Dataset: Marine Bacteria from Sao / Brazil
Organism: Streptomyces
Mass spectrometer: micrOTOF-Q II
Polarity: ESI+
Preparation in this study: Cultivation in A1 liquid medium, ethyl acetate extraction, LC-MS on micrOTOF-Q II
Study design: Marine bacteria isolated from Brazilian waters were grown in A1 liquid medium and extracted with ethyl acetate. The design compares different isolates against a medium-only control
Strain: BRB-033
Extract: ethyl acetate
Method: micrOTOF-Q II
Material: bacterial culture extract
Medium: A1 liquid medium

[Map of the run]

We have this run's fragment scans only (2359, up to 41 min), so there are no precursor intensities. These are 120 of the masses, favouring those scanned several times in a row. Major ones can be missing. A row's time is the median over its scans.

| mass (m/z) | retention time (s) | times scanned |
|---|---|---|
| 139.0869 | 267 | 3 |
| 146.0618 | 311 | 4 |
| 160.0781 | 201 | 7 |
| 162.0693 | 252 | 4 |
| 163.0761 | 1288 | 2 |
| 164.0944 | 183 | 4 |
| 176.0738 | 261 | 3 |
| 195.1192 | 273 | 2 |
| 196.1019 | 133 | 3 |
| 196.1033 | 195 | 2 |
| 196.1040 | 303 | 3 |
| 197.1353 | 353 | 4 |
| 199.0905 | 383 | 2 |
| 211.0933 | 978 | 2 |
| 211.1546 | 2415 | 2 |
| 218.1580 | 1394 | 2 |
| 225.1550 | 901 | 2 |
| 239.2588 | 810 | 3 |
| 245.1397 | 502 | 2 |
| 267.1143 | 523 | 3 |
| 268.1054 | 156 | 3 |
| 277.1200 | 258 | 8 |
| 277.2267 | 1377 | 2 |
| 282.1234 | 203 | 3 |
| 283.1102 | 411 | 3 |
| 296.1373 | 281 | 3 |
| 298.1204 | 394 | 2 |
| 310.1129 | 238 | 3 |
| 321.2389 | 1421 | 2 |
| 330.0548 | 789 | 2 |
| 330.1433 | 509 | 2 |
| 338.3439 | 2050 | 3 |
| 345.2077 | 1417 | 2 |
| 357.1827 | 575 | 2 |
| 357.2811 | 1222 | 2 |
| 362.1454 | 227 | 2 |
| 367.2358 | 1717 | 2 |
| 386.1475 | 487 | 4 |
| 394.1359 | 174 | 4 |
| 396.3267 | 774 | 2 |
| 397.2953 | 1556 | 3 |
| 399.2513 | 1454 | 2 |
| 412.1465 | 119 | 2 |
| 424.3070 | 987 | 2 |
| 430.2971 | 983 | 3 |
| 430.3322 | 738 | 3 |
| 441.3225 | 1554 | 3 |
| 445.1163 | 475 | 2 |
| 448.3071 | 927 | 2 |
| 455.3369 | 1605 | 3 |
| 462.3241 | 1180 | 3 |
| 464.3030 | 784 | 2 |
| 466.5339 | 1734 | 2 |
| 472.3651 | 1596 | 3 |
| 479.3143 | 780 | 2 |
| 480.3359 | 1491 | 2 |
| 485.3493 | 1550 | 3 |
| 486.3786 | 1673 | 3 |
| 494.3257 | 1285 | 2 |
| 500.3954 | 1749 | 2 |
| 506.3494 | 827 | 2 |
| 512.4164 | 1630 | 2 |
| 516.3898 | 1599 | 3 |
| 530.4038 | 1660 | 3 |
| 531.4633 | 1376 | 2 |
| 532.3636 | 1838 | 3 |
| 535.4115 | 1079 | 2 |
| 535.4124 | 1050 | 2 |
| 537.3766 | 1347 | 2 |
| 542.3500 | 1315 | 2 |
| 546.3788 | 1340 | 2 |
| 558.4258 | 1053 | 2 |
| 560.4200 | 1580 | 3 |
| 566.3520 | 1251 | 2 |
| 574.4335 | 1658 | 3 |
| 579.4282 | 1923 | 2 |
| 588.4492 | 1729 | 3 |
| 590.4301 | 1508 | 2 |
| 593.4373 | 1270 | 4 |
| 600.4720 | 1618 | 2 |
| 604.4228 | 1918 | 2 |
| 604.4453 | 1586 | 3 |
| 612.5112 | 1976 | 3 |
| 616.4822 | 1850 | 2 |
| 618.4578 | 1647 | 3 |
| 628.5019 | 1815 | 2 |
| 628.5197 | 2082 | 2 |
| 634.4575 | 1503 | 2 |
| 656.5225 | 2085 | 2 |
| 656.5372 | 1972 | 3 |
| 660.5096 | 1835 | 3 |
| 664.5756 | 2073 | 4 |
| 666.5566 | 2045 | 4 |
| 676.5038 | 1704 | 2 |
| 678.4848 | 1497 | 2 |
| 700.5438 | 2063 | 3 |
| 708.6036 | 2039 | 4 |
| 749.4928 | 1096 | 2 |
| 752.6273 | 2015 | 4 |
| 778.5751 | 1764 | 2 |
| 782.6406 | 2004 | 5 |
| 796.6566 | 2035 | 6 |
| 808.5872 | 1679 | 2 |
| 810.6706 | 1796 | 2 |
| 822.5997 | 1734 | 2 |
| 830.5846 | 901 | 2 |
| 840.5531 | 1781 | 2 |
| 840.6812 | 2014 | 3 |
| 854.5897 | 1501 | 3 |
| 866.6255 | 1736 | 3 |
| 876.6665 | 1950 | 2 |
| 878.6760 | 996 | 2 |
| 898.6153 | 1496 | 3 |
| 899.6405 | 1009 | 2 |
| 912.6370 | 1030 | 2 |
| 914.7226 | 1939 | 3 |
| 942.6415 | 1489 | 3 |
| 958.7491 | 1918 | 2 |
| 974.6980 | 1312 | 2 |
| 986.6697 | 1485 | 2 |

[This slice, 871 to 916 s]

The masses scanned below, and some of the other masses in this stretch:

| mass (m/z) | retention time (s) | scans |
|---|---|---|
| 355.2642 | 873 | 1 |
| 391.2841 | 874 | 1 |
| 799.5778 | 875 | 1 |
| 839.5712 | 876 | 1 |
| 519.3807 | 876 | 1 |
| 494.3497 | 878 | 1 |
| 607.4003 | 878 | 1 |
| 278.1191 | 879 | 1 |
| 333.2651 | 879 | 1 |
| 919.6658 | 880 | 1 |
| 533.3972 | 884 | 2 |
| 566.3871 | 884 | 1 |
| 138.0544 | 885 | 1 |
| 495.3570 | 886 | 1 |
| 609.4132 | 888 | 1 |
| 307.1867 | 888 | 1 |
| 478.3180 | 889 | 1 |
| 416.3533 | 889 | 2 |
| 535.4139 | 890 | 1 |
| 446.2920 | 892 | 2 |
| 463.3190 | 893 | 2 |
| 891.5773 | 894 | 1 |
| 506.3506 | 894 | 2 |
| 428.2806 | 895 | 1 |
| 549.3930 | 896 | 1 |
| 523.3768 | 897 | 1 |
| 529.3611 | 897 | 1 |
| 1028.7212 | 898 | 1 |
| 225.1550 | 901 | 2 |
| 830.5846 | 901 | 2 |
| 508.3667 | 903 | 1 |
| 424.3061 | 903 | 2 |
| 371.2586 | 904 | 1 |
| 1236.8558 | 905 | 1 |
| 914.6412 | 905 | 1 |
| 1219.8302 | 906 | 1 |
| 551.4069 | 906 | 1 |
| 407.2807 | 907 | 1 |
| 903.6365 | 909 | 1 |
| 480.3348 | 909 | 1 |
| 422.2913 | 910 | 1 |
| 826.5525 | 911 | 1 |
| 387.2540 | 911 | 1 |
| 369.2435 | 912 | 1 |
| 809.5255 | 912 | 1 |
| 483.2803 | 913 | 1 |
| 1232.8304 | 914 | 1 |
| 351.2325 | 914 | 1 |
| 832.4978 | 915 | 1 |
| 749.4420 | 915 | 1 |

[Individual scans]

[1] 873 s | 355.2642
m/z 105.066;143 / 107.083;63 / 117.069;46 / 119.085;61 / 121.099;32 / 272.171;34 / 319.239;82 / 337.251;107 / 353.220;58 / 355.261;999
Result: Best ion formula, uncertain: C24H35O2+.

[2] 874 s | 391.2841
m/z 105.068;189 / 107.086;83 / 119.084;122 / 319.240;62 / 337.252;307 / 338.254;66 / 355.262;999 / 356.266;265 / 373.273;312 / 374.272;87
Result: [M+H-H2O]+ of C24H40O5; probably cholic acid, CC(CCC(=O)O)C1CCC2C3C(O)CC4CC(O)CCC4(C)C3CC(O)C12C or a near isomer. Class: Steroids and steroid derivatives.
Assigned peaks:
105.068 C8H9+
107.086 C8H11+
119.084 C9H11+
319.240 C24H31+
337.252 C24H33O+ (loss of 3 H2O)
355.262 C24H35O2+ (loss of 2 H2O)
373.273 C24H37O3+ (loss of H2O)

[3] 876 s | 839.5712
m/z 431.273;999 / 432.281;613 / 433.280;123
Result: Ion formula C48H80NaO10+; adduct and structure open. Class: Steroids and steroid derivatives.

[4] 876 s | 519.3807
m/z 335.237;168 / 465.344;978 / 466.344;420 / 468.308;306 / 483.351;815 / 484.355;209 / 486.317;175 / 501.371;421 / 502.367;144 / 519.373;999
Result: Best ion formula, uncertain: C30H51N2O5+.
Assigned peaks:
465.344 C30H45N2O2+ (loss of 3 H2O)
483.351 C30H47N2O3+ (loss of 2 H2O)
501.371 C30H49N2O4+ (loss of H2O)
519.373 precursor

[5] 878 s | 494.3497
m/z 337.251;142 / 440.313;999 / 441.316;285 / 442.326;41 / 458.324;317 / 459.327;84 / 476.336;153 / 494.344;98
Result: C28H48NO6+; most likely C28H47NO6 as [M+H]+. No structure assigned. Class: Steroids and steroid derivatives.
Possible structures for C28H47NO6 [M+H]+ (probability):
CCOC(=O)CNC(=O)CCC(C)C1CCC2C3C(O)CC4CC(O)CCC4(C)C3CC(O)C12C: 21%
other: 79%
Assigned peaks:
440.313 C28H42NO3+ (loss of 3 H2O)
458.324 C28H44NO4+ (loss of 2 H2O)
476.336 C28H46NO5+ (loss of H2O)
494.344 precursor

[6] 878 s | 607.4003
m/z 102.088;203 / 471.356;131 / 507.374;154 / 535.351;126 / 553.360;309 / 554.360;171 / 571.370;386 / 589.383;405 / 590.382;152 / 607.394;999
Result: Losses from the precursor: H2O to 589.383, 2 H2O to 571.370, 3 H2O to 553.360.

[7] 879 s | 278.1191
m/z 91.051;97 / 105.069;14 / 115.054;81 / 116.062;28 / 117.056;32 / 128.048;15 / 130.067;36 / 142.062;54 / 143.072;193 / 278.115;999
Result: Best ion formula, uncertain: C18H16NO2+.
Assigned peaks:
105.069 C8H9+
115.054 C9H7+
128.048 C9H6N+
278.115 precursor

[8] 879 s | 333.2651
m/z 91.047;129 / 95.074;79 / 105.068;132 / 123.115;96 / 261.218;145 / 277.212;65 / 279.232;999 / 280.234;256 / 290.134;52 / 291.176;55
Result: C18H37O5+; most likely C18H36O5 as [M+H]+. No structure assigned.
Possible structures for C18H36O5 [M+H]+ (probability):
Isophloionolic acid, O=C(O)CCCCCCCC(O)C(O)CCCCCCCCO: 14%
9,10,13-trihydroxystearic acid, CCCCCC(O)CCC(O)C(O)CCCCCCCC(=O)O: 13%
9,10,12-trihydroxyoctadecanoic acid, CCCCCCC(O)CC(O)C(O)CCCCCCCC(=O)O: 4%
9,10,14-trihydroxyoctadecanoic acid, CCCCC(O)CCCC(O)C(O)CCCCCCCC(=O)O: 4%
other: 65%
Assigned peaks:
105.068 C8H9+
123.115 C9H15+
261.218 C18H29O+
279.232 C18H31O2+ (loss of 3 H2O)

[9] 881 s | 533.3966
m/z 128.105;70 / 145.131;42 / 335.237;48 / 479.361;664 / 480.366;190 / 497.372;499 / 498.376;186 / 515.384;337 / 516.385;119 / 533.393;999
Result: C31H53N2O5+; most likely C31H52N2O5 as [M+H]+. No structure assigned. Class: Steroids and steroid derivatives.
Possible structures for C31H52N2O5 [M+H]+ (probability):
CC(=O)NCCCCCNC(=O)CCC(C)C1CCC2C3C(=O)CC4CC(O)CCC4(C)C3CC(O)C12C (in silico): 19%
other: 81%
Assigned peaks:
128.105 C7H14NO+
479.361 C31H47N2O2+ (loss of 3 H2O)
497.372 C31H49N2O3+ (loss of 2 H2O)
515.384 C31H51N2O4+ (loss of H2O)
533.393 precursor

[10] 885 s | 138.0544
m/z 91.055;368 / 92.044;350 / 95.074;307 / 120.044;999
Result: Ion formula C7H8NO2+; adduct and structure open.

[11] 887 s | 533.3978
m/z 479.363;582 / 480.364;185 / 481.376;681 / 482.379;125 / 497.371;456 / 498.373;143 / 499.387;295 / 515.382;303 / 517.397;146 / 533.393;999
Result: C31H53N2O5+; most likely C31H52N2O5 as [M+H]+. No structure assigned.

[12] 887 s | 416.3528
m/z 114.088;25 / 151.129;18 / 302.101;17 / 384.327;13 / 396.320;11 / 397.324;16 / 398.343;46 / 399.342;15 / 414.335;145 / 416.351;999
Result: Best ion formula, uncertain: C27H46NO2+.

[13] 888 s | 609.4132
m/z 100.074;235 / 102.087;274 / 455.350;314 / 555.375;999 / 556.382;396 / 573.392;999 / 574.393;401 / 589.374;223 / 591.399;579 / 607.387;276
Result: Losses from the precursor: H2O to 591.399, 3 H2O to 555.375. Ranked ion formulas (unconfirmed): C33H57N2O8+ 0.31.

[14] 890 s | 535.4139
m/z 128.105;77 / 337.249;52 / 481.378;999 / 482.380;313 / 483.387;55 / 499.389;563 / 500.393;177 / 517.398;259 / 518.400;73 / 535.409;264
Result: C31H55N2O5+; most likely C31H54N2O5 as [M+H]+. No structure assigned. Class: Steroids and steroid derivatives.
Possible structures for C31H54N2O5 [M+H]+ (probability):
N-acetyl-cadaverine-CA, CC(=O)NCCCCCNC(=O)CCC(C)C1CCC2C3C(O)CC4CC(O)CCC4(C)C3CC(O)C12C (in silico): 10%
CC(=O)NCCCCCNC(=O)CCC(C)C1CCC2C3C(O)C(O)C4CC(O)CCC4(C)C3CCC12C (in silico): 4%
other: 86%
Assigned peaks:
128.105 C7H14NO+
337.249 C19H33N2O3+
481.378 C31H49N2O2+ (loss of 3 H2O)
499.389 C31H51N2O3+ (loss of 2 H2O)
517.398 C31H53N2O4+ (loss of H2O)
535.409 precursor

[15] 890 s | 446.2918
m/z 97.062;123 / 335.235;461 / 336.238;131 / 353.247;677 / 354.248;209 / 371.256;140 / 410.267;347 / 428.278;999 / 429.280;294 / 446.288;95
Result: C26H40NO5+; most likely C26H39NO5 as [M+H]+. No structure assigned. Class: Steroids and steroid derivatives.
Assigned peaks:
335.235 C24H31O+
353.247 C24H33O2+ (loss of C2H7NO3)
371.256 C24H35O3+ (loss of C2H5NO2)
410.267 C26H36NO3+ (loss of 2 H2O)
428.278 C26H38NO4+ (loss of H2O)
446.288 precursor

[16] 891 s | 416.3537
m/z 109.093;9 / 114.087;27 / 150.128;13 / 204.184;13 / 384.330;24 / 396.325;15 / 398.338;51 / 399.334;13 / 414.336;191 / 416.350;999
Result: Best ion formula, uncertain: C27H46NO2+. A better scan would help confirm this.

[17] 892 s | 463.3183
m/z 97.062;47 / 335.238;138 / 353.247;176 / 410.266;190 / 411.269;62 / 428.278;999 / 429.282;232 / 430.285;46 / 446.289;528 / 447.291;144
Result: Elutes with scan 15, and the two masses fit one molecule, C26H39NO5, as [M+H]+ there and [M+NH4]+ here. That would make the ion C26H43N2O5+.
Assigned peaks:
335.238 C24H31O+
353.247 C24H33O2+
410.266 C26H36NO3+ (loss of 2 H2O + NH3)
428.278 C26H38NO4+ (loss of H2O + NH3)
446.289 C26H40NO5+ (loss of NH3)

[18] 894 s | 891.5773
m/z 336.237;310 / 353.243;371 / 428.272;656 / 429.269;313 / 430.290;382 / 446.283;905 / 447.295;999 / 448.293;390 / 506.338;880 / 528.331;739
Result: Appears at about the same time as scan 15, and the two masses fit one molecule, C26H39NO5, as [M+H]+ there and [2M+H]+ here. So this ion is probably C52H79N2O10+.
Assigned peaks:
336.237 C16H34NO6+
506.338 C36H44NO+
528.331 C31H46NO6+

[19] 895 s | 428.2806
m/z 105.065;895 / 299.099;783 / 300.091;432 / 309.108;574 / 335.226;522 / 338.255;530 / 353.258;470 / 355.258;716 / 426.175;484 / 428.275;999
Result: Ion formula C26H38NO4+; adduct and structure open. May be an in-source fragment. Some main peaks are unassigned, so the spectrum may be mixed.

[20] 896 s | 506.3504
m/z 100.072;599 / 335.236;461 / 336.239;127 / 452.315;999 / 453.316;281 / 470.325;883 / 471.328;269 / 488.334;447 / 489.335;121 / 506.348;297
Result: C29H48NO6+; most likely C29H47NO6 as [M+H]+. No structure assigned. Class: Steroids and steroid derivatives.
Assigned peaks:
452.315 C29H42NO3+ (loss of 3 H2O)
470.325 C29H44NO4+ (loss of 2 H2O)
488.334 C29H46NO5+ (loss of H2O)
506.348 precursor

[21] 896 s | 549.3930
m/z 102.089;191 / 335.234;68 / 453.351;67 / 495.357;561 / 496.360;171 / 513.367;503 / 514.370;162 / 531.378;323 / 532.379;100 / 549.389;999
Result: Best ion formula, uncertain: C31H53N2O6+. Class: Steroids and steroid derivatives.
Assigned peaks:
335.234 C19H31N2O3+
453.351 C27H49O5+ (loss of C4H4N2O)
495.357 C31H47N2O3+ (loss of 3 H2O)
513.367 C31H49N2O4+ (loss of 2 H2O)
531.378 C31H51N2O5+ (loss of H2O)
549.389 precursor

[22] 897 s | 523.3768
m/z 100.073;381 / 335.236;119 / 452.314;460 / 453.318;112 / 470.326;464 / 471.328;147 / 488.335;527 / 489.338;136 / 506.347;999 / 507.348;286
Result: Appears at about the same time as scan 20, and the two masses fit one molecule, C29H47NO6, as [M+H]+ there and [M+NH4]+ here. The ion is then C29H51N2O6+.
Assigned peaks:
452.314 C29H42NO3+
470.326 C29H44NO4+ (loss of 2 H2O + NH3)
488.335 C29H46NO5+ (loss of H2O + NH3)
506.347 C29H48NO6+ (loss of NH3)

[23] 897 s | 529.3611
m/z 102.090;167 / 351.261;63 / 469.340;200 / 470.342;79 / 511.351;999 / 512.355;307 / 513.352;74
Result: Ranked ion formulas (unconfirmed): C26H49N4O7+ 0.29.

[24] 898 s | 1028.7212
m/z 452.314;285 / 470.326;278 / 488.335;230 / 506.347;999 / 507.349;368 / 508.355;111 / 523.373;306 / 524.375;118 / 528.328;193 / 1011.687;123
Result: Elutes with scan 20, and the two masses fit one molecule, C29H47NO6, as [M+H]+ there and [2M+NH4]+ here. The ion is then C58H98N3O12+.
Assigned peaks:
1011.687 C58H95N2O12+ (loss of NH3)

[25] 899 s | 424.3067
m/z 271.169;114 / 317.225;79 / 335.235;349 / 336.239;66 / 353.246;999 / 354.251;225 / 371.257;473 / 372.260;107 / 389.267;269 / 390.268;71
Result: Tentatively 7-Ketodeoxycholic acid, CC(CCC(=O)O)C1CCC2C3C(=O)CC4CC(O)CCC4(C)C3CC(O)C12C (C24H38O5, [M+NH4]+). Class: Steroids and steroid derivatives.
Possible structures for C24H38O5 [M+NH4]+ (probability):
7-Ketodeoxycholic acid, CC(CCC(=O)O)C1CCC2C3C(=O)CC4CC(O)CCC4(C)C3CC(O)C12C: 64%
other: 36%
Assigned peaks:
335.235 C24H31O+
353.246 C24H33O2+
371.257 C24H35O3+ (loss of 2 H2O + NH3)
389.267 C24H37O4+ (loss of H2O + NH3)

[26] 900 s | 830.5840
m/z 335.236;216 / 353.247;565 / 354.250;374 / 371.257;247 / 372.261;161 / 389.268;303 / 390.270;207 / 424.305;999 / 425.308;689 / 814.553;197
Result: Comes out with scan 25, and the two masses fit one molecule, C24H38O5, as [M+NH4]+ there and [2M+NH4]+ here. So this ion is probably C48H80NO10+.
Assigned peaks:
335.236 C24H31O+
353.247 C24H33O2+
354.250 C16H36NO7+
371.257 C24H35O3+
389.268 C24H37O4+
424.305 C24H42NO5+
425.308 C21H45O8+

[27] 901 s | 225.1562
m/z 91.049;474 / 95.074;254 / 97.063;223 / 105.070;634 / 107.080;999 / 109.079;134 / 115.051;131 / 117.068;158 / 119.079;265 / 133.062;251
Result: Small ions: 119.079 C4H11N2O2+, 107.080 C3H11N2O2+.

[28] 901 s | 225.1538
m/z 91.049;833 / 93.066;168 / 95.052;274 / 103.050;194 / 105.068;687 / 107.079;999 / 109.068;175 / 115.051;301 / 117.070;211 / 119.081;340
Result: Small ions: 107.079 C3H11N2O2+.

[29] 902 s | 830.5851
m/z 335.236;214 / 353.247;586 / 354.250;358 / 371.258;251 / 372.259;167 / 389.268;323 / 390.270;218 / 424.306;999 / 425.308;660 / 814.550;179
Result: Comes out with scan 25, and the two masses fit one molecule, C24H38O5, as [M+NH4]+ there and [2M+NH4]+ here. That would make the ion C48H80NO10+.
Assigned peaks:
335.236 C24H31O+
353.247 C24H33O2+
354.250 C16H36NO7+
371.258 C24H35O3+
389.268 C24H37O4+
424.306 C24H42NO5+
425.308 C21H45O8+
814.550 C47H76NO10+ (loss of CH4)

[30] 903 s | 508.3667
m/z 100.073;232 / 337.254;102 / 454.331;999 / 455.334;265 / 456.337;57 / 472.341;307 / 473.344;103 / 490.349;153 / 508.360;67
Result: [M+H]+ of C29H49NO6; probably Val-CA, CC(C)C(NC(=O)CCC(C)C1CCC2C3C(O)CC4CC(O)CCC4(C)C3CC(O)C12C)C(=O)O or a near isomer. Class: Steroids and steroid derivatives.
Assigned peaks:
337.254 C17H37O6+
454.331 C29H44NO3+ (loss of 3 H2O)
472.341 C29H46NO4+ (loss of 2 H2O)
490.349 C29H48NO5+ (loss of H2O)
508.360 precursor

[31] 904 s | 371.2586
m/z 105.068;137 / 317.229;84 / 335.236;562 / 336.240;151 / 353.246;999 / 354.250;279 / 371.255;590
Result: Ion formula C24H35O3+; adduct and structure open. Class: Steroids and steroid derivatives. May be an in-source fragment.
Assigned peaks:
105.068 C8H9+
335.236 C24H31O+ (loss of 2 H2O)
353.246 C24H33O2+ (loss of H2O)
371.255 precursor

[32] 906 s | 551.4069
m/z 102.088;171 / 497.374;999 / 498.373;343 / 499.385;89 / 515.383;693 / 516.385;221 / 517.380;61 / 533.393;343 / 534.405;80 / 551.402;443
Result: C31H55N2O6+; most likely C31H54N2O6 as [M+H]+. No structure assigned. Class: Steroids and steroid derivatives.
Possible structures for C31H54N2O6 [M+H]+ (probability):
Murecholamide, CC(=O)N(O)CCCCCNC(=O)CCC(C)C1CCC2C3C(O)CC4CC(O)CCC4(C)C3CC(O)C12C: 49%
other: 51%
Assigned peaks:
497.374 C31H49N2O3+ (loss of 3 H2O)
498.373 C28H52NO6+ (loss of C3H3N)
515.383 C31H51N2O4+ (loss of 2 H2O)
533.393 C31H53N2O5+ (loss of H2O)
551.402 precursor

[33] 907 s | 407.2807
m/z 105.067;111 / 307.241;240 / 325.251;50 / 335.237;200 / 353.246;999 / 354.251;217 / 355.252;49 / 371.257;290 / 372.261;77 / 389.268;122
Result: Elutes with scan 25, and the two masses fit one molecule, C24H38O5, as [M+NH4]+ there and [M+H]+ here. So this ion is probably C24H39O5+.
Assigned peaks:
307.241 C23H31+
325.251 C23H33O+
335.237 C24H31O+
353.246 C24H33O2+ (loss of 3 H2O)
371.257 C24H35O3+ (loss of 2 H2O)
389.268 C24H37O4+ (loss of H2O)

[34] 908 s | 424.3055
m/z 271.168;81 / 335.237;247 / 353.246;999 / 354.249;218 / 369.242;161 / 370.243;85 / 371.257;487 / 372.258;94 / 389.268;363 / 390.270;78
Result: [M+NH4]+ of C24H38O5; probably 7-Ketodeoxycholic acid, CC(CCC(=O)O)C1CCC2C3C(=O)CC4CC(O)CCC4(C)C3CC(O)C12C or a near isomer. Class: Steroids and steroid derivatives.
Possible structures for C24H38O5 [M+NH4]+ (probability):
7-Ketodeoxycholic acid, CC(CCC(=O)O)C1CCC2C3C(=O)CC4CC(O)CCC4(C)C3CC(O)C12C: 46%
other: 54%
Assigned peaks:
335.237 C24H31O+
353.246 C24H33O2+
371.257 C24H35O3+ (loss of 2 H2O + NH3)
389.268 C24H37O4+ (loss of H2O + NH3)

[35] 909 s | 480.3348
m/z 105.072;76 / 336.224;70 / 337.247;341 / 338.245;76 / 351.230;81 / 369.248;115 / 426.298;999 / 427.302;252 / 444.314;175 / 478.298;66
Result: C27H46NO6+; most likely C27H45NO6 as [M+H]+. No structure assigned. Class: Steroids and steroid derivatives.
Assigned peaks:
351.230 C24H31O2+
426.298 C27H40NO3+ (loss of 3 H2O)

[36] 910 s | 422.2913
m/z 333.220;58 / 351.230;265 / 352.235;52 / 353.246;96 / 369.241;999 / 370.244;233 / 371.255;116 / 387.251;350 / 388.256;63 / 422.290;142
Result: C24H40NO5+; most likely C24H36O5 as [M+NH4]+. No structure assigned. Class: Steroids and steroid derivatives.
Possible structures for C24H36O5 [M+NH4]+ (probability):
3a-7,12-diketo-cholanic-acid, CC(CCC(=O)O)C1CCC2C3C(=O)CC4CC(O)CCC4(C)C3CC(=O)C12C: 15%
3alpha,12alpha-Dihydroxy-6-oxo-5beta-chol-7-en-24-oic Acid, CC(CCC(=O)O)C1CCC2C3=CC(=O)C4CC(O)CCC4(C)C3CC(O)C21C: 6%
6,7-diketolithocholic acid, CC(CCC(=O)O)C1CCC2C3C(=O)C(=O)C4CC(O)CCC4(C)C3CCC12C: 5%
other: 74%
Assigned peaks:
333.220 C24H29O+
351.230 C24H31O2+
369.241 C24H33O3+ (loss of 2 H2O + NH3)
387.251 C24H35O4+ (loss of H2O + NH3)
422.290 precursor

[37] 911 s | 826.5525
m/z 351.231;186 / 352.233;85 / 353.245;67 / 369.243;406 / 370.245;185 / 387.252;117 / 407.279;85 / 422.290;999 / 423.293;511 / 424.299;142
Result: Elutes with scan 36, and together they fit one molecule, C24H36O5, as [M+NH4]+ there and [2M+NH4]+ here. The ion is then C48H76NO10+.
Assigned peaks:
351.231 C24H31O2+
353.245 C24H33O2+
387.252 C24H35O4+
407.279 C24H39O5+
422.290 C24H40NO5+
423.293 C21H43O8+

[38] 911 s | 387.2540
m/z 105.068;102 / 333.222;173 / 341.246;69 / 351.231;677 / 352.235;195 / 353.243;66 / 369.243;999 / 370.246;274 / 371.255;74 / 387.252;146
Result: Ion formula C24H35O4+; adduct and structure open. Class: Steroids and steroid derivatives. May be an in-source fragment.
Assigned peaks:
105.068 C8H9+
333.222 C24H29O+ (loss of 3 H2O)
341.246 C23H33O2+ (loss of CH2O2)
351.231 C24H31O2+ (loss of 2 H2O)
369.243 C24H33O3+ (loss of H2O)
387.252 precursor

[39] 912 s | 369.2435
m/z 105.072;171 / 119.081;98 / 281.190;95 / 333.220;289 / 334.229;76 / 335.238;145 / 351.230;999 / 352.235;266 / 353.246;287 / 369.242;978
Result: Elutes with scan 36, and the two masses fit one molecule, C24H36O5, as [M+NH4]+ there and [M+H-2H2O]+ here. So this ion is probably C24H33O3+.
Assigned peaks:
281.190 C20H25O+ (loss of C4H8O2)
333.220 C24H29O+ (loss of 2 H2O)
351.230 C24H31O2+ (loss of H2O)
369.242 precursor

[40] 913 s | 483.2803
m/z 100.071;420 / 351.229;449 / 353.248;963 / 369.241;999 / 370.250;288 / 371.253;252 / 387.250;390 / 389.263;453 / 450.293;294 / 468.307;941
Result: Unknown.

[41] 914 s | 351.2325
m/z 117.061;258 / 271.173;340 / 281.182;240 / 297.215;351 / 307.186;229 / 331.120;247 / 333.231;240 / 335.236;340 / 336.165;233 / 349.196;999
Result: Best ion formula, uncertain: C24H31O2+. May be an in-source fragment.

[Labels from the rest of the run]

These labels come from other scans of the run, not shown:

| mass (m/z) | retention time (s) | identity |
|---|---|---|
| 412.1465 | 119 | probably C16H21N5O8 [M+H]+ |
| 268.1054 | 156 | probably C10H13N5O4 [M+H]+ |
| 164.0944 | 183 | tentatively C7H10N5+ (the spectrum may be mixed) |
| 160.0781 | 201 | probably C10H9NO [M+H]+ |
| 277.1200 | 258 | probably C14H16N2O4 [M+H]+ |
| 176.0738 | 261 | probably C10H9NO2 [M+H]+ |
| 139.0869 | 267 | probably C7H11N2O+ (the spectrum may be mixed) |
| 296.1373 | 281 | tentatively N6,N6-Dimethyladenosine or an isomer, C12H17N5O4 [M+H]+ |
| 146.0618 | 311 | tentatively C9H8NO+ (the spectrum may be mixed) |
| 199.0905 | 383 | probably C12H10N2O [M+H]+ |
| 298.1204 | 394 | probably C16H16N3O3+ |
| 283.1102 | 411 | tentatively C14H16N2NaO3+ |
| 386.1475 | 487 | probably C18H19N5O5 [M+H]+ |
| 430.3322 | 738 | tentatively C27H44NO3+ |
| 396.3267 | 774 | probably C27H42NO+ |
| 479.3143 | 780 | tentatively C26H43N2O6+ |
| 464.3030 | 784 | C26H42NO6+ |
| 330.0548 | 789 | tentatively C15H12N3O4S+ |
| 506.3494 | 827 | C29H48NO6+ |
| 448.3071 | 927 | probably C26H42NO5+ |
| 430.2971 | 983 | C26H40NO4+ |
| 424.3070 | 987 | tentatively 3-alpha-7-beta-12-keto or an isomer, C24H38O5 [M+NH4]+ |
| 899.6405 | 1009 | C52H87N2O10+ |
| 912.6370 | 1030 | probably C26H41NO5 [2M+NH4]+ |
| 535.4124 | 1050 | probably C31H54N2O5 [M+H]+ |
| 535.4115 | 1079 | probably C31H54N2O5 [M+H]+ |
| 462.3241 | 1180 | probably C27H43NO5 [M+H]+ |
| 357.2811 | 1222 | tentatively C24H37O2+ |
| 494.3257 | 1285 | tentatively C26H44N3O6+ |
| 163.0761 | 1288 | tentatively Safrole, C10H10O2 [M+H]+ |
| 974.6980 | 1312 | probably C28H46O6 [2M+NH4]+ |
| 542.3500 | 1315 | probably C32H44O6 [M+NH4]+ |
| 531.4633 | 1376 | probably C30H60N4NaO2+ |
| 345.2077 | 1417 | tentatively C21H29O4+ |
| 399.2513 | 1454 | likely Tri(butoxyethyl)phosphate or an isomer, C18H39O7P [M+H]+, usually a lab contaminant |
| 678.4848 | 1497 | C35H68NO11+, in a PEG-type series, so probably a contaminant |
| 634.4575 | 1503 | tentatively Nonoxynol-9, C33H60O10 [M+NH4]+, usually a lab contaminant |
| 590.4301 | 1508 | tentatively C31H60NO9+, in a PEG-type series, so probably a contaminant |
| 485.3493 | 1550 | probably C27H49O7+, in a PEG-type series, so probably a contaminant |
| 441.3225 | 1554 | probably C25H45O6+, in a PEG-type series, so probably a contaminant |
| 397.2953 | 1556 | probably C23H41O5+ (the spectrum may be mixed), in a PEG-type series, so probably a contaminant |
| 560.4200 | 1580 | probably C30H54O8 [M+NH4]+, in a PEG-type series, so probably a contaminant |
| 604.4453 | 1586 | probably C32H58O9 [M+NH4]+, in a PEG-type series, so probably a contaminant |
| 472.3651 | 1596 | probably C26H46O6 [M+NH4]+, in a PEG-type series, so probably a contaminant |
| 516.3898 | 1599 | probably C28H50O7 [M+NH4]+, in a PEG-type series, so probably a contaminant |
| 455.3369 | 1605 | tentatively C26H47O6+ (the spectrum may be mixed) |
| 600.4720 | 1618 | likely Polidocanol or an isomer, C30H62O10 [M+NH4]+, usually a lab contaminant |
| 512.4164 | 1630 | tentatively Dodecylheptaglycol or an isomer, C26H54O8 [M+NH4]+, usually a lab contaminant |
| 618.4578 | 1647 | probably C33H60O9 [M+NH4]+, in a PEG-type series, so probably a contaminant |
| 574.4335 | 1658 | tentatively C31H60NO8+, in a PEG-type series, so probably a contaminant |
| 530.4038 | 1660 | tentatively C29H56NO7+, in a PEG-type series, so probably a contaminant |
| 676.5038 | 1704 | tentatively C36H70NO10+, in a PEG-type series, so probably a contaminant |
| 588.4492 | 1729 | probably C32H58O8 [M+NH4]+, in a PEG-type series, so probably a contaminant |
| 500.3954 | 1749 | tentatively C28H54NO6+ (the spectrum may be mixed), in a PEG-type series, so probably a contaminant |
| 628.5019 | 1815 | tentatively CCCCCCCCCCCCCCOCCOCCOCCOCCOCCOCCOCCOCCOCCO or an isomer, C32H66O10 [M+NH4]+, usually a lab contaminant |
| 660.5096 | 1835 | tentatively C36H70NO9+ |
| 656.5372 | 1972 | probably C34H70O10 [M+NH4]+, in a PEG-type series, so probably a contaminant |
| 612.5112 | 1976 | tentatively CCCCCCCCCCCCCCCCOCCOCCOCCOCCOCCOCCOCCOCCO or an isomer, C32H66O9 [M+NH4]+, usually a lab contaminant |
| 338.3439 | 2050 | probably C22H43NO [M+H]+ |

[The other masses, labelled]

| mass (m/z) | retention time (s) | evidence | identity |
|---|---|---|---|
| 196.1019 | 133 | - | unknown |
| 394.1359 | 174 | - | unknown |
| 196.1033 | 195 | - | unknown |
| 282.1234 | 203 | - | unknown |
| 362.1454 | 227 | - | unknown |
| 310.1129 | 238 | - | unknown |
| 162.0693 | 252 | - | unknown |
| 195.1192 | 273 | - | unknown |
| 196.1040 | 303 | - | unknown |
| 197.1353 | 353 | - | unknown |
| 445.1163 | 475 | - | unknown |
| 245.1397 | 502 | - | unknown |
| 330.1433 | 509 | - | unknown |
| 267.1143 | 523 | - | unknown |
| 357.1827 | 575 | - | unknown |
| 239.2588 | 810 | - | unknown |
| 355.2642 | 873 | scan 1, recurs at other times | tentatively C24H35O2+ (perhaps background, or a peak's tail) |
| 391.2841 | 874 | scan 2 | likely cholic acid or an isomer, C24H40O5 [M+H-H2O]+ |
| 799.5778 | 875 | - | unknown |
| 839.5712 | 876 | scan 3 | C48H80NaO10+ |
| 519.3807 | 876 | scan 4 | tentatively C30H51N2O5+ |
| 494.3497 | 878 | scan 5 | probably C28H47NO6 [M+H]+ |
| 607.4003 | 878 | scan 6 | unknown |
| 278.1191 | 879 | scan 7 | tentatively C18H16NO2+ |
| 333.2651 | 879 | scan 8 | probably C18H36O5 [M+H]+ |
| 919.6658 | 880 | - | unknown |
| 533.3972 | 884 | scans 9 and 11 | probably C31H52N2O5 [M+H]+ |
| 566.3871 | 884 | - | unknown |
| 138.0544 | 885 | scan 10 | probably C7H8NO2+ |
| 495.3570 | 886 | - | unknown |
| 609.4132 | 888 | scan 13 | unknown |
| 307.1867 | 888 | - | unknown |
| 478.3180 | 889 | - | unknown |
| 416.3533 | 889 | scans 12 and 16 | tentatively C27H46NO2+ |
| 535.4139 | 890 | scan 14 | probably C31H54N2O5 [M+H]+ |
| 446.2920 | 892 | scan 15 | probably C26H39NO5 [M+H]+ |
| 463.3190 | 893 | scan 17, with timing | probably [M+NH4]+ of the molecule that gives 446.2920 (C26H39NO5) |
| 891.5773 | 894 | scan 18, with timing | probably [2M+H]+ of the molecule that gives 446.2920 (C26H39NO5) |
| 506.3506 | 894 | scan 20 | probably C29H47NO6 [M+H]+ |
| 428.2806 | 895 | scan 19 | probably C26H38NO4+ (the spectrum may be mixed) |
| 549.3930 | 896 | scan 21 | tentatively C31H53N2O6+ |
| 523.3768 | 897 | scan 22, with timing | probably [M+NH4]+ of the molecule that gives 506.3506 (C29H47NO6) |
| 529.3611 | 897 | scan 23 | unknown |
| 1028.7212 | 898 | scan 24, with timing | probably [2M+NH4]+ of the molecule that gives 506.3506 (C29H47NO6) |
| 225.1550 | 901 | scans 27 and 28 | unknown |
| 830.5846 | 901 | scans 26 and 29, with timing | probably [2M+NH4]+ of the molecule that gives 424.3061 (likely 7-Ketodeoxycholic acid or an isomer) |
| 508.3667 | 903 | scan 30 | likely Val-CA or an isomer, C29H49NO6 [M+H]+ |
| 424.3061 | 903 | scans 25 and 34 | likely 7-Ketodeoxycholic acid or an isomer, C24H38O5 [M+NH4]+ |
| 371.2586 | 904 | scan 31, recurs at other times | C24H35O3+ (perhaps background, or a peak's tail) |
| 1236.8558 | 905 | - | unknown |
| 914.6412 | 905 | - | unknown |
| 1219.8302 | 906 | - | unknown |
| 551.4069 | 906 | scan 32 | probably C31H54N2O6 [M+H]+ |
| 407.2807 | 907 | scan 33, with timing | probably [M+H]+ of the molecule that gives 424.3061 (likely 7-Ketodeoxycholic acid or an isomer) |
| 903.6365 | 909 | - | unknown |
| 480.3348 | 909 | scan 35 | probably C27H45NO6 [M+H]+ |
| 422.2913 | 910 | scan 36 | probably C24H36O5 [M+NH4]+ |
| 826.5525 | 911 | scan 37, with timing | probably [2M+NH4]+ of the molecule that gives 422.2913 (C24H36O5) |
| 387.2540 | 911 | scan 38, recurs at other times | C24H35O4+ (perhaps background, or a peak's tail) |
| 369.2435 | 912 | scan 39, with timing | probably [M+H-2H2O]+ of the molecule that gives 422.2913 (C24H36O5) |
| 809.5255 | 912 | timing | probably [2M+H]+ of the molecule that gives 422.2913 (C24H36O5) |
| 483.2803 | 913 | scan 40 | unknown |
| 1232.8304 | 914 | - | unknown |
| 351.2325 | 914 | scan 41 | tentatively C24H31O2+ |
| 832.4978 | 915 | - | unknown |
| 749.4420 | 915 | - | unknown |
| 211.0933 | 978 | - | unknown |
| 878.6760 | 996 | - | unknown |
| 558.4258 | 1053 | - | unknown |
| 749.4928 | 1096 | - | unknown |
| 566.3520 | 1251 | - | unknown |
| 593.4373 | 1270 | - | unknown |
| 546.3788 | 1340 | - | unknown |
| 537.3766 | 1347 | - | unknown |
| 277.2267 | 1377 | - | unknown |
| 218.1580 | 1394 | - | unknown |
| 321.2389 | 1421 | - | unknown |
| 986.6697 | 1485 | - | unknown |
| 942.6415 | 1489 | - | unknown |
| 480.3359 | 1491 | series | probably a PEG-type polymer or detergent, one of a series with steps of C2H4O |
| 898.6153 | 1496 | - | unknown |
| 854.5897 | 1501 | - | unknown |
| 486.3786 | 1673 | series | probably a PEG-type polymer or detergent, one of a series with steps of C2H4O |
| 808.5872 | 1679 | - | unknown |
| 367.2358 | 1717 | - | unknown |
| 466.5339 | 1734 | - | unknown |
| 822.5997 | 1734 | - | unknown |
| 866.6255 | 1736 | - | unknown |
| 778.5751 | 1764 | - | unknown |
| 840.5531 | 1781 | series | probably a PEG-type polymer or detergent, one of a series with steps of C2H4O |
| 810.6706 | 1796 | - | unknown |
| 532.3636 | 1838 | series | probably a PEG-type polymer or detergent, one of a series with steps of C2H4O |
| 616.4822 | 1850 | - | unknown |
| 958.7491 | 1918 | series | probably a PEG-type polymer or detergent, one of a series with steps of C2H4O |
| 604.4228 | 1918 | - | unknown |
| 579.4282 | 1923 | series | probably a PEG-type polymer or detergent, one of a series with steps of C2H4O |
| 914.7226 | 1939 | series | probably a PEG-type polymer or detergent, one of a series with steps of C2H4O |
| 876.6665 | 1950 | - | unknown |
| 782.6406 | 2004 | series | probably a PEG-type polymer or detergent, one of a series with steps of C2H4O |
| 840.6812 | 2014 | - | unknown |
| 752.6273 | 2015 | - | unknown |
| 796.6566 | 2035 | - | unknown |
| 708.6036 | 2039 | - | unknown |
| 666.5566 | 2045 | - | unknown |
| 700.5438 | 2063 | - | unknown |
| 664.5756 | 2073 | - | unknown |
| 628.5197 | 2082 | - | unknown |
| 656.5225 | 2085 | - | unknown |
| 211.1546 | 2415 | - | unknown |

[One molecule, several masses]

- At 892 s, 3 masses probably come from one molecule, C26H39NO5: 446.2920 [M+H]+, 463.3190 [M+NH4]+ and 891.5773 [2M+H]+.
- At 894 s, 3 masses probably come from one molecule, C29H47NO6: 506.3506 [M+H]+, 523.3768 [M+NH4]+ and 1028.7212 [2M+NH4]+.
- At 903 s, 3 masses probably come from one molecule, likely 7-Ketodeoxycholic acid or an isomer (C24H38O5): 424.3061 [M+NH4]+, 407.2807 [M+H]+ and 830.5846 [2M+NH4]+.
- At 910 s, 4 masses probably come from one molecule, C24H36O5: 422.2913 [M+NH4]+, 369.2435 [M+H-2H2O]+, 809.5255 [2M+H]+ and 826.5525 [2M+NH4]+.